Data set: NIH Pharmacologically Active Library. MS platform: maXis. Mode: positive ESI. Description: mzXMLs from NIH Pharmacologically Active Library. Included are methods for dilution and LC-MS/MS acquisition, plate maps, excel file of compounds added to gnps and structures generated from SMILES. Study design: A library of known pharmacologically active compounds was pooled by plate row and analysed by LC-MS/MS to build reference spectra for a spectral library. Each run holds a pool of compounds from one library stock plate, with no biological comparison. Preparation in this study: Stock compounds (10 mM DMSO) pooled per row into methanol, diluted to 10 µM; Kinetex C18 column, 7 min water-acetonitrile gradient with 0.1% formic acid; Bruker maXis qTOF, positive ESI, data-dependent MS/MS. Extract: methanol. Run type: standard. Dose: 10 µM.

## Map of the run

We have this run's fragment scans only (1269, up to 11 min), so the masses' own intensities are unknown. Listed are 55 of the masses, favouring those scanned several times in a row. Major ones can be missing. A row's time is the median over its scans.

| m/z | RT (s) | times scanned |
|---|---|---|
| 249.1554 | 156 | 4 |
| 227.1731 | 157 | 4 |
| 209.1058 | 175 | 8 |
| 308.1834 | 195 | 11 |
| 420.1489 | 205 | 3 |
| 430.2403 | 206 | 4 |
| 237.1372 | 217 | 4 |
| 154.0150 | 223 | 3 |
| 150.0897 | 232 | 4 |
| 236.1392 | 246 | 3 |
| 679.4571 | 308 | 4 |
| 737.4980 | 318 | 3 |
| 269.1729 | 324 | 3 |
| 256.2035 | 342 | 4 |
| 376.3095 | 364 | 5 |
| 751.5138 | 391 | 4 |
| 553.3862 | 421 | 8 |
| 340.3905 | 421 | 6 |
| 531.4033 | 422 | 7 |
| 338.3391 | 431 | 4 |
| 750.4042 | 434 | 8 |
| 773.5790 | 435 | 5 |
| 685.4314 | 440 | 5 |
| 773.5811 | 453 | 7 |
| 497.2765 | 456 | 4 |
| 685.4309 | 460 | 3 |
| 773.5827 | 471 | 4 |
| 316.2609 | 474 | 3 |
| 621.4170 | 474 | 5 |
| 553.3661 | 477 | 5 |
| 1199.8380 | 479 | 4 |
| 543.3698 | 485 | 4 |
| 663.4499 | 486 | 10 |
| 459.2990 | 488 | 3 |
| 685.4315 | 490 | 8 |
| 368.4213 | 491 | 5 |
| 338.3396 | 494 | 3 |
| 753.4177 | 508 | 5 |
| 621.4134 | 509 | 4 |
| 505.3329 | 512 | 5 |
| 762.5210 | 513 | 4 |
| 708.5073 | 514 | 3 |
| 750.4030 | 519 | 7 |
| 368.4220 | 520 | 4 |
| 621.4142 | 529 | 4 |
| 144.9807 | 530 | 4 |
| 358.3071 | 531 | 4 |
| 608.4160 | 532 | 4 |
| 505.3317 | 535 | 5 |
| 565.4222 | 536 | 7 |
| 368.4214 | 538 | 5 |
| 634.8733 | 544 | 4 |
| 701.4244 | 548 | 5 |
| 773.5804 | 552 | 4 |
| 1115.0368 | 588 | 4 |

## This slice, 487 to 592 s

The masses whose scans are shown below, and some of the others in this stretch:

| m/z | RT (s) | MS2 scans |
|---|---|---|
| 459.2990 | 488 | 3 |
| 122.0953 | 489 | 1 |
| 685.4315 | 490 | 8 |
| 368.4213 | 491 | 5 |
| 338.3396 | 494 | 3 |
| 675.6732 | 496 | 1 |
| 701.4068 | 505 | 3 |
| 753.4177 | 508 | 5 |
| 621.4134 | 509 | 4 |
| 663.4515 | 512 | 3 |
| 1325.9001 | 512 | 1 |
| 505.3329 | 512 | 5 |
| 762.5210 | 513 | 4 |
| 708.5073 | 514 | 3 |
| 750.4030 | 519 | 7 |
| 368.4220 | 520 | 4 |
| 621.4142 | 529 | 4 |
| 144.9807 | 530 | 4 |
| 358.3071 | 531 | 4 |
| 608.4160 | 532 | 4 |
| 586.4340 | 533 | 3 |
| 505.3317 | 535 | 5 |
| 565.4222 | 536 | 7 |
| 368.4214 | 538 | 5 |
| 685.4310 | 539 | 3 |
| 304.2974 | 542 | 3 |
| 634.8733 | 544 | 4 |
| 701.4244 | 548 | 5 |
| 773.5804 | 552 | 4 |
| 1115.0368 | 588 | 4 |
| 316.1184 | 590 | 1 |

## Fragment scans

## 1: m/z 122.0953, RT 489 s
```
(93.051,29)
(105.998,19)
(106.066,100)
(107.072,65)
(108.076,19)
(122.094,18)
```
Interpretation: C8H12N+; most likely C8H11N as [M+H]+. No structure assigned.
Assigned peaks: 106.066 = C7H8N+ loss of CH4
Structure candidates for C8H11N [M+H]+, most likely first: 49% N,N-Dimethylaniline, CN(C)c1ccccc1; 51% not listed

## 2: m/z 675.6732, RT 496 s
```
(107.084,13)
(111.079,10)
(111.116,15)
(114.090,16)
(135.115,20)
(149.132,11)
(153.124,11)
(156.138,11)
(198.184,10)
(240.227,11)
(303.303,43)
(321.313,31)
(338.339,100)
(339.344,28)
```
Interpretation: The ion is C44H87N2O2+.
Assigned peaks: 107.084 = C8H11+; 111.079 = C7H11O+; 111.116 = C8H15+; 114.090 = C6H12NO+; 135.115 = C10H15+; 149.132 = C11H17+; 156.138 = C9H18NO+; 198.184 = C12H24NO+; 321.313 = C22H41O+; 338.339 = C22H44NO+

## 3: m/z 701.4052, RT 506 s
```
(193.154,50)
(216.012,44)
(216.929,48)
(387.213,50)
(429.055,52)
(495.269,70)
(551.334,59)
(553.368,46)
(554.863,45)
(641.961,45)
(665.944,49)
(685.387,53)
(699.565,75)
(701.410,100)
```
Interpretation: Tentative composition C42H63KO4P+. This ion alone may not settle the call. Much of the strong signal is not assigned to this ion.

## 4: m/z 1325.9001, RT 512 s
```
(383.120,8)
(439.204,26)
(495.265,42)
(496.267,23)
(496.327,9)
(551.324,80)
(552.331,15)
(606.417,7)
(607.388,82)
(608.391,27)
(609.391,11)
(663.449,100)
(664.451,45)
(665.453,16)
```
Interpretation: Tentative composition C84H127O8P2+. This ion alone may not settle the call. Much of the strong signal is not assigned to this ion.

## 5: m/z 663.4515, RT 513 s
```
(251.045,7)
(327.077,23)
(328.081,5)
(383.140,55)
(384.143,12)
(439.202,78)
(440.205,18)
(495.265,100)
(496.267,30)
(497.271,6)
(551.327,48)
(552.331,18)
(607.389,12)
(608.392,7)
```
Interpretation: [M+H]+ of C42H63O4P, probably Tris(2,4-di-tert-butylphenyl)phosphate, CC(C)(C)c1ccc(OP(=O)(Oc2ccc(C(C)(C)C)cc2C(C)(C)C)Oc2ccc(C(C)(C)C)cc2C(C)(C)C)c(C(C)(C)C)c1.
Assigned peaks: 251.045 = C12H12O4P+; 383.140 = C22H24O4P+; 439.202 = C26H32O4P+; 495.265 = C30H40O4P+ loss of C12H24; 551.327 = C34H48O4P+ loss of C8H16; 607.389 = C38H56O4P+ loss of C4H8
Structure candidates for C42H63O4P [M+H]+, most likely first: 83% Tris(2,4-di-tert-butylphenyl)phosphate, CC(C)(C)c1ccc(OP(=O)(Oc2ccc(C(C)(C)C)cc2C(C)(C)C)Oc2ccc(C(C)(C)C)cc2C(C)(C)C)c(C(C)(C)C)c1; 17% not listed

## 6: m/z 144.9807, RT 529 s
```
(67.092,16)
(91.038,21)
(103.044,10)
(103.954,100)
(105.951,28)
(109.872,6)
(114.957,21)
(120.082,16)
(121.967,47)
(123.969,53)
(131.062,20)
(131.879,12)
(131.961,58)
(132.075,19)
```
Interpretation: Reads as inorganic or metal-containing ion. This scan alone may not settle the call.

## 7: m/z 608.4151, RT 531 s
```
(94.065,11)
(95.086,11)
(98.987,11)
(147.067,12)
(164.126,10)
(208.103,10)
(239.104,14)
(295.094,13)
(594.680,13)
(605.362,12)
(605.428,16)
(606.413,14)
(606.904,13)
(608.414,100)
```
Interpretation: Tentative composition C36H60NNaO3P+. This ion alone may not settle the call.

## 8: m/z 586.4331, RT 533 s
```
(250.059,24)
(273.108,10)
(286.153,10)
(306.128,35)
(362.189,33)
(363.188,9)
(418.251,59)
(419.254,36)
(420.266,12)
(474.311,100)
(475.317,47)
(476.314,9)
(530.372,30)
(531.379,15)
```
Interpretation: C36H61NO3P+; most likely C36H60NO3P as [M+H]+. No structure assigned.
Assigned peaks: 286.153 = C14H25NO3P+; 362.189 = C20H29NO3P+; 418.251 = C24H37NO3P+ loss of C12H24; 420.266 = C24H39NO3P+ loss of C12H22; 474.311 = C28H45NO3P+ loss of C8H16; 530.372 = C32H53NO3P+ loss of C4H8
Structure candidates for C36H60NO3P [M+H]+, most likely first: 11% CCCCN(CCCC)P(=O)(Oc1ccc(C(C)(C)C)cc1C(C)(C)C)Oc1ccc(C(C)(C)C)cc1C(C)(C)C (in silico); 3% CC(C)(C)c1cc(C(C)(C)C)c(OP(N)(=O)Oc2c(C(C)(C)C)cc(C(C)(C)C)cc2C(C)(C)C)c(C(C)(C)C)c1 (in silico); 86% not listed

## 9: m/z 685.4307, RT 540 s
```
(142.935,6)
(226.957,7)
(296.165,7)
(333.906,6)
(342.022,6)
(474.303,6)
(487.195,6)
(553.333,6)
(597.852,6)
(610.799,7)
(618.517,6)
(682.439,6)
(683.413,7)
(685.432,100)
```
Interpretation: Tentative composition C42H63NaO4P+. This ion alone may not settle the call.

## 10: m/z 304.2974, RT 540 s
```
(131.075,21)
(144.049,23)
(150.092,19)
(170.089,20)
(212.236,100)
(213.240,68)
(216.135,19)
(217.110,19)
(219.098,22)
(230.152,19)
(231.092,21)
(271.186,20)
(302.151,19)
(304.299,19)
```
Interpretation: Tentative composition C21H38N+. This scan alone may not settle the call. Much of the strong signal is not assigned to this ion.

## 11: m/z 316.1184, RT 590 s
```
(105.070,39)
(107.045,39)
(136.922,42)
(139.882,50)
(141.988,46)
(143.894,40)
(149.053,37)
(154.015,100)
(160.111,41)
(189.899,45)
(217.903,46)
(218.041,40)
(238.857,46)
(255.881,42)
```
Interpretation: [M+H]+ of C17H18ClN3O; best candidate, uncertain: Bumetrizole, Cc1cc(-n2nc3ccc(Cl)cc3n2)c(O)c(C(C)(C)C)c1. Much of the strong signal is not assigned to this ion.

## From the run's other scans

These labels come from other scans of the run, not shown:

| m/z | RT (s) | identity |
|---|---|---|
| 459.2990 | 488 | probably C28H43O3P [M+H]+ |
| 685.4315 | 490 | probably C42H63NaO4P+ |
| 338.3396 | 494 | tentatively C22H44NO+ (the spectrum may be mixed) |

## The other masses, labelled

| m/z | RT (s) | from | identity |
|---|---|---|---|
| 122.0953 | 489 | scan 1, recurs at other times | probably C8H11N [M+H]+ (perhaps background, or a peak's tail) |
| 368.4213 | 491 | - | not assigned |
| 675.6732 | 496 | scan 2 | C44H87N2O2+ |
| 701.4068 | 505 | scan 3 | tentatively C42H63KO4P+ (the spectrum may be mixed) |
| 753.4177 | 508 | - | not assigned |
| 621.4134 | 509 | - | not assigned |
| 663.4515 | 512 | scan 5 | likely Tris(2,4-di-tert-butylphenyl)phosphate, C42H63O4P [M+H]+, usually a lab contaminant |
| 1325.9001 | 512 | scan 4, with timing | probably [2M+H]+ of the molecule that gives 663.4515 (likely Tris(2,4-di-tert-butylphenyl)phosphate), usually a lab contaminant |
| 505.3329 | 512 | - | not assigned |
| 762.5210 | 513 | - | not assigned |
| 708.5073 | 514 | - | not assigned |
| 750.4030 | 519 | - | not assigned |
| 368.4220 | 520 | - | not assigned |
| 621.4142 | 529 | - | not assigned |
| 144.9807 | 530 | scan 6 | probably an inorganic or metal-containing ion |
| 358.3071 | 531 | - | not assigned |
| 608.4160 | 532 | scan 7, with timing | probably [M+Na]+ of the molecule that gives 586.4340 (C36H60NO3P) |
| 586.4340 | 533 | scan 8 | probably C36H60NO3P [M+H]+ |
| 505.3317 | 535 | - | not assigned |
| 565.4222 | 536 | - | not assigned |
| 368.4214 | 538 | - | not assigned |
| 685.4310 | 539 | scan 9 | tentatively C42H63NaO4P+ |
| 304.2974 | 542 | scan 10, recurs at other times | tentatively C21H38N+ (the spectrum may be mixed) (perhaps background, or a peak's tail) |
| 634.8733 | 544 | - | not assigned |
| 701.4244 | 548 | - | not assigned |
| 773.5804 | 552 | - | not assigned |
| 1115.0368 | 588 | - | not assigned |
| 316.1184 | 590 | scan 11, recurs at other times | tentatively Bumetrizole, C17H18ClN3O [M+H]+ (the spectrum may be mixed), usually a lab contaminant (perhaps background, or a peak's tail) |

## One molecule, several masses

- At 512 s, 2 masses probably come from one molecule, likely Tris(2,4-di-tert-butylphenyl)phosphate (C42H63O4P), usually a lab contaminant: 663.4515 [M+H]+ and 1325.9001 [2M+H]+.
- At 533 s, 2 masses probably come from one molecule, C36H60NO3P: 586.4340 [M+H]+ and 608.4160 [M+Na]+.